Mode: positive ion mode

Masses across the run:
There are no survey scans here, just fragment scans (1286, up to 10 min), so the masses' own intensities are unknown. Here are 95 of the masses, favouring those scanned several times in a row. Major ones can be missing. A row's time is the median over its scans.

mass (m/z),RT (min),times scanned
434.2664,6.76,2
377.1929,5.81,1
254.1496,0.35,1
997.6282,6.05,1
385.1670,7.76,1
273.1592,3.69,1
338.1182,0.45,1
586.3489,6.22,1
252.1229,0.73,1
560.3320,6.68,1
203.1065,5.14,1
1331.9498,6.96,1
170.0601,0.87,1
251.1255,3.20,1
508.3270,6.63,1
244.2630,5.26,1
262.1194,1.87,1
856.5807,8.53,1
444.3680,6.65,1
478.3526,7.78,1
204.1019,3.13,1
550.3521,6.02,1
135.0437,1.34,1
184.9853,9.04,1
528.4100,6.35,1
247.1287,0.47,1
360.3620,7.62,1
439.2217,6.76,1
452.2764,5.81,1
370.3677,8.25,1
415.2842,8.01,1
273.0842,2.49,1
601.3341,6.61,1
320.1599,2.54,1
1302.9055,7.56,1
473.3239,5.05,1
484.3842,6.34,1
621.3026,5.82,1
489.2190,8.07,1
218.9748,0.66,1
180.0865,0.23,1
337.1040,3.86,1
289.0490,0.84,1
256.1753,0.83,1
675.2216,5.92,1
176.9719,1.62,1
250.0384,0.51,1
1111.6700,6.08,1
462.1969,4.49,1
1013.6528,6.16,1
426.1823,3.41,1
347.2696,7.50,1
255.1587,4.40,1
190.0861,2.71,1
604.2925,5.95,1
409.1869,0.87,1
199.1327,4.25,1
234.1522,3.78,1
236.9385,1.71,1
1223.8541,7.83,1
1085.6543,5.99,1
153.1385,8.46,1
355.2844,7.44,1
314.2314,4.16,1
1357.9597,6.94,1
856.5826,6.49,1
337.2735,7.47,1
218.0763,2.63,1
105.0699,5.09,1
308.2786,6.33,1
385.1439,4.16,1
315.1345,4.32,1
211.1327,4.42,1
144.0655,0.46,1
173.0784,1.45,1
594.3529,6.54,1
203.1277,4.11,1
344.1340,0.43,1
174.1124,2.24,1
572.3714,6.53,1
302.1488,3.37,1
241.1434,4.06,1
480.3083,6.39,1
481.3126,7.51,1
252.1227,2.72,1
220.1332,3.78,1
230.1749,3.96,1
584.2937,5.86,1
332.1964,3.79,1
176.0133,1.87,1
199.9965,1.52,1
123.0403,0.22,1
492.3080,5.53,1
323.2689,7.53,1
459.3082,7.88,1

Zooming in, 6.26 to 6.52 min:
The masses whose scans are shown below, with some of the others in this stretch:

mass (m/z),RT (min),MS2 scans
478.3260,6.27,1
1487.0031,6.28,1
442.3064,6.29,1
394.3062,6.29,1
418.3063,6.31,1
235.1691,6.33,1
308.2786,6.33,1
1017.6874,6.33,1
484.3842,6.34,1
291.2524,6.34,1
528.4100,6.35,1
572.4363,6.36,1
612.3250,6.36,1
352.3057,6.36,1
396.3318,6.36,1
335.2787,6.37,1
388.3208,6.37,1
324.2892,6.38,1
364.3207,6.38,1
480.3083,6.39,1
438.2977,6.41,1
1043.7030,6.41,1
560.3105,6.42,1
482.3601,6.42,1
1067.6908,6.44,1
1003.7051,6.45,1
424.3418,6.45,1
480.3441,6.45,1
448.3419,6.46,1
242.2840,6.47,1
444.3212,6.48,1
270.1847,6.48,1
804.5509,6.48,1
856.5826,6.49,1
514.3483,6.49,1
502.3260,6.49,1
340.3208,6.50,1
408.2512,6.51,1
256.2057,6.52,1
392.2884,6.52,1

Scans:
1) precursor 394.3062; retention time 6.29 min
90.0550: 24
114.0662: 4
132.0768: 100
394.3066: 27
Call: C22H40N3O3+; most likely C22H39N3O3 as [M+H]+. No structure assigned.
Annotated peaks:
90.0550 C3H8NO2+
114.0662 C4H8N3O+
132.0768 C4H10N3O2+
394.3066 C22H40N3O3+ precursor

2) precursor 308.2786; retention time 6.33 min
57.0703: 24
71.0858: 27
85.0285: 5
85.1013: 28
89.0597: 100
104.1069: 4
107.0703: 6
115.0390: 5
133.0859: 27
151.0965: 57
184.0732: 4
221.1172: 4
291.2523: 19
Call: C16H38NO4+; most likely C16H34O4 as [M+NH4]+. No structure assigned. Class: Organooxygen compounds.
Annotated peaks:
57.0703 C4H9+
71.0858 C5H11+
85.0285 C4H5O2+
85.1013 C6H13+
107.0703 C4H11O3+
151.0965 C6H15O4+
291.2523 C16H35O4+ (loss of NH3)
Structure candidates for C16H34O4 [M+NH4]+, most likely first:
2-[2-(2-decoxyethoxy)ethoxy]ethanol, CCCCCCCCCCOCCOCCOCCO: 0.49
2-[2-[2-(8-methylnonoxy)ethoxy]ethoxy]ethanol, CC(C)CCCCCCCOCCOCCOCCO: 0.14
2-[2-[2-(3-methylnonoxy)ethoxy]ethoxy]ethanol, CCCCCCC(C)CCOCCOCCOCCO: 0.06
2-[2-[2-(7-methylnonoxy)ethoxy]ethoxy]ethanol, CCC(C)CCCCCCOCCOCCOCCO: 0.04
none of these: 0.27

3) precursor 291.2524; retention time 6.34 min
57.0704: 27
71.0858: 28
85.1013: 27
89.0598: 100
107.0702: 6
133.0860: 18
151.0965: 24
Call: Appears at about the same time as scan 2, and the two masses fit one molecule, C16H34O4, as [M+NH4]+ there and [M+H]+ here. So this ion is probably C16H35O4+.
Annotated peaks:
57.0704 C4H9+
71.0858 C5H11+
85.1013 C6H13+
107.0702 C4H11O3+
151.0965 C6H15O4+

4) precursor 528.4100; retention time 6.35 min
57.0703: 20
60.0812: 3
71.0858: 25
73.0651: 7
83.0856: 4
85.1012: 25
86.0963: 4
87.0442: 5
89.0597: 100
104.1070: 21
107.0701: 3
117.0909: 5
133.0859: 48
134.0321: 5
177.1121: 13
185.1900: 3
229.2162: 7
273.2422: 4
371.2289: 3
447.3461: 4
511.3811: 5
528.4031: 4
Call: Composition C26H58NO9+; not identified further. Class: Organooxygen compounds.
Annotated peaks:
57.0703 C4H9+
71.0858 C5H11+
73.0651 C4H9O+
85.1012 C6H13+
87.0442 C4H7O2+
89.0597 C4H9O2+
117.0909 C6H13O2+
133.0859 C6H13O3+
177.1121 C8H17O4+
229.2162 C14H29O2+

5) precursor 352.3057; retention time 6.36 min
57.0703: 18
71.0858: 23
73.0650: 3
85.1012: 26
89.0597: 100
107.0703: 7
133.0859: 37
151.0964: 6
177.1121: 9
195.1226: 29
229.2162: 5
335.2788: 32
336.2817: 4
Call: C18H42NO5+; most likely C18H38O5 as [M+NH4]+. No structure assigned. Class: Organooxygen compounds.
Annotated peaks:
57.0703 C4H9+
71.0858 C5H11+
85.1012 C6H13+
107.0703 C4H11O3+
151.0964 C6H15O4+
195.1226 C8H19O5+
335.2788 C18H39O5+ (loss of NH3)
Structure candidates for C18H38O5 [M+NH4]+, most likely first:
2-[2-[2-(2-decoxyethoxy)ethoxy]ethoxy]ethanol, CCCCCCCCCCOCCOCCOCCOCCO: 0.37
2-[2-[2-[2-(8-methylnonoxy)ethoxy]ethoxy]ethoxy]ethanol, CC(C)CCCCCCCOCCOCCOCCOCCO: 0.05
none of these: 0.58

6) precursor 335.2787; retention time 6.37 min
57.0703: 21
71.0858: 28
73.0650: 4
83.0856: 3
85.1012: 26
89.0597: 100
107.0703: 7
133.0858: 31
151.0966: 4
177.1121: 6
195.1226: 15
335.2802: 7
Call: Appears at about the same time as scan 5, and the two masses fit one molecule, C18H38O5, as [M+NH4]+ there and [M+H]+ here. That would make the ion C18H39O5+.
Annotated peaks:
57.0703 C4H9+
71.0858 C5H11+
85.1012 C6H13+
107.0703 C4H11O3+
151.0966 C6H15O4+
195.1226 C8H19O5+
335.2802 C18H39O5+ precursor

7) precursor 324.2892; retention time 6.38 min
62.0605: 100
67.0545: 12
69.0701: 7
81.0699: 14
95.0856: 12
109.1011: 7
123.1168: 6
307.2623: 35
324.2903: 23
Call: Lipid NAE 18:2 (C20H37NO2, [M+H]+); chains and positions are not fixed.
Annotated peaks:
62.0605 C2H8NO+
67.0545 C5H7+
69.0701 C5H9+
81.0699 C6H9+
95.0856 C7H11+
109.1011 C8H13+
123.1168 C9H15+
307.2623 C20H35O2+ (loss of NH3)
324.2903 C20H38NO2+ precursor

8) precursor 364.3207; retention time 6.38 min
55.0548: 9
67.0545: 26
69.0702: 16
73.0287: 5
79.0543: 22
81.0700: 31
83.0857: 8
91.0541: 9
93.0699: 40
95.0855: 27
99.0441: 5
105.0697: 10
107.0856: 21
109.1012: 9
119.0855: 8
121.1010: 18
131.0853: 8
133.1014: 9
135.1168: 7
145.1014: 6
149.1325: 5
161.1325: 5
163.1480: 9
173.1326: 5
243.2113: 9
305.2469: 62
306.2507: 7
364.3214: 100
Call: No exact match. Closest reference: rosiptor, C=C1CCC2C(CN)C(C3(C)CCC(O)CC3CO)CCC12C ([M+H]+ 322.2741), shifted by +42.0470 (+C3H6). 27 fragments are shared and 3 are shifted. That gives C23H41NO2 ([M+H]+). The link is tentative.
Annotated peaks:
55.0548 C4H7+
67.0545 C5H7+
69.0702 C5H9+
79.0543 C6H7+
81.0700 C6H9+
83.0857 C6H11+
91.0541 C7H7+
93.0699 C7H9+
95.0855 C7H11+
105.0697 C8H9+
107.0856 C8H11+
109.1012 C8H13+
119.0855 C9H11+
121.1010 C9H13+
131.0853 C10H11+
133.1014 C10H13+
135.1168 C10H15+
145.1014 C11H13+
149.1325 C11H17+
161.1325 C12H17+
163.1480 C12H19+
173.1326 C13H17+
364.3214 C23H42NO2+ precursor

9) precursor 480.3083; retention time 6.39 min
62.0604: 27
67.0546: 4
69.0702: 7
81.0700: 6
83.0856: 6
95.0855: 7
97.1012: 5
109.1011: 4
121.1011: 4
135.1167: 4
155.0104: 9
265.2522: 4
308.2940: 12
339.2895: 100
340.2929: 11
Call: Lipid: LPE 18:1 (C23H46NO7P, [M+H]+). The chain is known only by its carbons and double bonds.
Annotated peaks:
62.0604 C2H8NO+
69.0702 C5H9+
81.0700 C6H9+
83.0856 C6H11+
95.0855 C7H11+
97.1012 C7H13+
121.1011 C9H13+
155.0104 C3H8O5P+
308.2940 C20H38NO+
339.2895 C21H39O3+

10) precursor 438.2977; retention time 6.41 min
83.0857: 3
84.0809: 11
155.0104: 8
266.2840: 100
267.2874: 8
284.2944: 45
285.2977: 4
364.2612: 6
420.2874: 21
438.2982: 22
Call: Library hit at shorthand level: LPE O-16:1 | C21H44NO6P | [M+H]+. The chain is known only by its carbons and double bonds. Class: ether lysophosphatidylethanolamine.
Annotated peaks:
83.0857 C6H11+
84.0809 C5H10N+
155.0104 C3H8O5P+
266.2840 C18H36N+
284.2944 C18H38NO+
364.2612 C18H39NO4P+ (loss of C3H6O2)
420.2874 C21H43NO5P+ (loss of H2O)
438.2982 C21H45NO6P+ precursor

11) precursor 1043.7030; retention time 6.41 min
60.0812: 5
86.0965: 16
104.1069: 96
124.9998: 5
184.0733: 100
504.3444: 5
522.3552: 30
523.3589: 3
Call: Composition C52H105N2O14P2+; not identified further. Class: Glycerophospholipids.
Annotated peaks:
60.0812 C3H10N+
86.0965 C5H12N+
104.1069 C5H14NO+
124.9998 C2H6O4P+
184.0733 C5H15NO4P+
504.3444 C26H51NO6P+

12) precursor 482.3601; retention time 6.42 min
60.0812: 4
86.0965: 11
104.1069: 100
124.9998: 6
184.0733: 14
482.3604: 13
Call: LPC O-16:0, C24H52NO6P, [M+H]+ (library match). The spectrum gives chain length, not branching or attachment site. Belongs to ether lysophosphatidylcholine.
Annotated peaks:
60.0812 C3H10N+
86.0965 C5H12N+
104.1069 C5H14NO+
124.9998 C2H6O4P+
184.0733 C5H15NO4P+
482.3604 C24H53NO6P+ precursor

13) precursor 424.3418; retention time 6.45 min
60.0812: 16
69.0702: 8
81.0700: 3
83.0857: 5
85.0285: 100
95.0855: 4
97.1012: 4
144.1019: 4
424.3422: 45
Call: Composition C25H46NO4+; not identified further. Class: Fatty Acyls.
Annotated peaks:
60.0812 C3H10N+
69.0702 C5H9+
83.0857 C6H11+
85.0285 C4H5O2+
424.3422 C25H46NO4+ precursor

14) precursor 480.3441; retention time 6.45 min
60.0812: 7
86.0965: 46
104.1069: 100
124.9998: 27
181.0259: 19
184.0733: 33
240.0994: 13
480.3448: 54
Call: Composition C24H51NO6P+; not identified further. Class: Glycerophospholipids.
Annotated peaks:
60.0812 C3H10N+
86.0965 C5H12N+
104.1069 C5H14NO+
124.9998 C2H6O4P+
181.0259 C5H10O5P+
184.0733 C5H15NO4P+
240.0994 C8H19NO5P+
480.3448 C24H51NO6P+ precursor

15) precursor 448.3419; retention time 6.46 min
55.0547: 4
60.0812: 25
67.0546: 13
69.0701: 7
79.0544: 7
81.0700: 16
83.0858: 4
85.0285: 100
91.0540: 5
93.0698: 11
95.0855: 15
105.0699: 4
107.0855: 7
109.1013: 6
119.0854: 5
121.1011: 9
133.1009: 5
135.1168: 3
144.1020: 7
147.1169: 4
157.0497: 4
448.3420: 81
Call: Lipid CAR 20:4 (C27H45NO4, [M+H]+), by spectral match. The chain is known only by its carbons and double bonds. (acylcarnitine).
Annotated peaks:
55.0547 C4H7+
60.0812 C3H10N+
67.0546 C5H7+
69.0701 C5H9+
79.0544 C6H7+
81.0700 C6H9+
83.0858 C6H11+
85.0285 C4H5O2+
91.0540 C7H7+
93.0698 C7H9+
95.0855 C7H11+
105.0699 C8H9+
107.0855 C8H11+
109.1013 C8H13+
119.0854 C9H11+
121.1011 C9H13+
133.1009 C10H13+
135.1168 C10H15+
144.1020 C7H14NO2+
147.1169 C11H15+
157.0497 C7H9O4+
448.3420 C27H46NO4+ precursor

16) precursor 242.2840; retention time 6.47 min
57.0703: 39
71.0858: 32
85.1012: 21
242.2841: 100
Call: Composition C16H36N+; not identified further. Class: Organonitrogen compounds.
Annotated peaks:
57.0703 C4H9+
71.0858 C5H11+
85.1012 C6H13+
242.2841 C16H36N+ precursor

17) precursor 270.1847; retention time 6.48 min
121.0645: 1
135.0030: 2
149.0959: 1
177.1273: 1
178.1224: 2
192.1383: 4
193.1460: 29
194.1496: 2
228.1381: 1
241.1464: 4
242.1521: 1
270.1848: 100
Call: C18H24NO+ fits the precursor's mass; [M+H]+ of C18H23NO. Structure not assigned.
Annotated peaks:
149.0959 C10H13O+
178.1224 C11H16NO+ (loss of C7H8)
192.1383 C12H18NO+ (loss of C6H6)
193.1460 C12H19NO+•
228.1381 C15H18NO+ (loss of C3H6)
241.1464 C16H19NO+•
270.1848 C18H24NO+ precursor

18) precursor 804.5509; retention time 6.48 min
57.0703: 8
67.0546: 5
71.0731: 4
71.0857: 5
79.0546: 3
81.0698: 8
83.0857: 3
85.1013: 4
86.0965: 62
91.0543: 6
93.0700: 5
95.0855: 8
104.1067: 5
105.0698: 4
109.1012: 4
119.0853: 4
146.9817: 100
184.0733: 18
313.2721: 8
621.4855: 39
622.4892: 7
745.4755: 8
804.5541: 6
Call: C44H80NNaO8P+; most likely C44H80NO8P as [M+Na]+. No structure assigned. Class: Glycerophospholipids.
Annotated peaks:
57.0703 C4H9+
67.0546 C5H7+
71.0857 C5H11+
81.0698 C6H9+
86.0965 C5H12N+
91.0543 C7H7+
93.0700 C7H9+
95.0855 C7H11+
104.1067 C5H14NO+
105.0698 C8H9+
146.9817 C2H5NaO4P+
745.4755 C41H71NaO8P+ (loss of C3H9N)
804.5541 C44H80NNaO8P+ precursor

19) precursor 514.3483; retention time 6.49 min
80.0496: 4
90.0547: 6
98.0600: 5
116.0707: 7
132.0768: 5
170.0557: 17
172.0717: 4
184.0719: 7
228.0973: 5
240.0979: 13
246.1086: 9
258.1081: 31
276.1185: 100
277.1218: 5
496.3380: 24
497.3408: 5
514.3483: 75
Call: C26H48N3O7+; most likely C26H47N3O7 as [M+H]+. No structure assigned. Class: Carboxylic acids and derivatives.
Annotated peaks:
90.0547 C3H8NO2+
98.0600 C5H8NO+
116.0707 C5H10NO2+
132.0768 C4H10N3O2+
170.0557 C6H8N3O3+
172.0717 C6H10N3O3+
184.0719 C7H10N3O3+
228.0973 C9H14N3O4+
240.0979 C10H14N3O4+
246.1086 C9H16N3O5+
258.1081 C10H16N3O5+
276.1185 C10H18N3O6+
496.3380 C26H46N3O6+ (loss of H2O)
514.3483 C26H48N3O7+ precursor

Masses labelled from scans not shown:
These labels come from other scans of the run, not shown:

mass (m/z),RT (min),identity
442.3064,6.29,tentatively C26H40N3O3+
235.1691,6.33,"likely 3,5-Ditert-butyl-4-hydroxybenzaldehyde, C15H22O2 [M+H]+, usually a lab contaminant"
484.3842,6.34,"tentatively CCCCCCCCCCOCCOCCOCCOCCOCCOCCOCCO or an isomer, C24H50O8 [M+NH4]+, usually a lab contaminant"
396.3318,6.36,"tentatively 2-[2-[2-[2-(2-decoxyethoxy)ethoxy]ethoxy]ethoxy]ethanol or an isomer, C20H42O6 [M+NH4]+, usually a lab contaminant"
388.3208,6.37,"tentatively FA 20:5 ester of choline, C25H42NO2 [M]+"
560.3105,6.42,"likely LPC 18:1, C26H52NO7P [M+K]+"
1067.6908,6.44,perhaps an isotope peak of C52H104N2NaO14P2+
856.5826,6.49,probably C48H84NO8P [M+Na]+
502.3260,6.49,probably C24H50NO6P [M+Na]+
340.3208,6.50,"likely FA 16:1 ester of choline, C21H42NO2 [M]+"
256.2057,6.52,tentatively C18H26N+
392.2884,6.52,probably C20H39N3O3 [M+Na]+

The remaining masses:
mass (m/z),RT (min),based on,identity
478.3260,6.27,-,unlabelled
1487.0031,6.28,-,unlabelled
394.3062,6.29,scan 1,probably C22H39N3O3 [M+H]+
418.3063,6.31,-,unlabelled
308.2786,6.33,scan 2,"probably C16H34O4 [M+NH4]+, in a PEG-type series, so probably a contaminant"
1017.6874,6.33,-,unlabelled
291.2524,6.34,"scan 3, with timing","probably [M+H]+ of the molecule that gives 308.2786 (C16H34O4), in a PEG-type series, so probably a contaminant"
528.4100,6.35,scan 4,"C26H58NO9+, in a PEG-type series, so probably a contaminant"
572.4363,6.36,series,"probably a PEG-type polymer or detergent, in a series with steps of C2H4O"
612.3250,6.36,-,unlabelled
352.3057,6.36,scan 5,"probably C18H38O5 [M+NH4]+, in a PEG-type series, so probably a contaminant"
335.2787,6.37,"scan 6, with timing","probably [M+H]+ of the molecule that gives 352.3057 (C18H38O5), in a PEG-type series, so probably a contaminant"
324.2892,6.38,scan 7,"NAE 18:2, C20H37NO2 [M+H]+"
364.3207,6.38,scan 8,probably C23H41NO2 [M+H]+
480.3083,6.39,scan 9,"LPE 18:1, C23H46NO7P [M+H]+"
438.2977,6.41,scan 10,"putatively LPE O-16:1, C21H44NO6P [M+H]+"
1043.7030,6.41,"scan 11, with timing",probably [2M+H]+ of the molecule that gives 560.3105 (likely LPC 18:1)
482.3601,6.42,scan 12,"putatively LPC O-16:0, C24H52NO6P [M+H]+"
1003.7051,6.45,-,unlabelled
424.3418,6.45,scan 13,C25H46NO4+
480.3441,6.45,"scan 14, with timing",probably [M+H]+ of the molecule that gives 502.3260 (C24H50NO6P)
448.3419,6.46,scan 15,"putatively CAR 20:4, C27H45NO4 [M+H]+"
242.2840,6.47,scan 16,C16H36N+
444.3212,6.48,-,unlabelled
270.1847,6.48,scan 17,probably C18H23NO [M+H]+
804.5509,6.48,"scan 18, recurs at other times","probably C44H80NO8P [M+Na]+ (perhaps background, or a peak's tail)"
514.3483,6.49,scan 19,probably C26H47N3O7 [M+H]+
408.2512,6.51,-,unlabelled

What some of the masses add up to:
- At 6.33 min, 2 masses probably come from one molecule, C16H34O4, in a PEG-type series, so probably a contaminant: 308.2786 [M+NH4]+ and 291.2524 [M+H]+.
- At 6.36 min, 2 masses probably come from one molecule, C18H38O5, in a PEG-type series, so probably a contaminant: 352.3057 [M+NH4]+ and 335.2787 [M+H]+.
- At 6.42 min, 2 masses probably come from one molecule, likely LPC 18:1 (C26H52NO7P): 560.3105 [M+K]+ and 1043.7030 [2M+H]+.
- At 6.49 min, 2 masses probably come from one molecule, C24H50NO6P: 502.3260 [M+Na]+ and 480.3441 [M+H]+.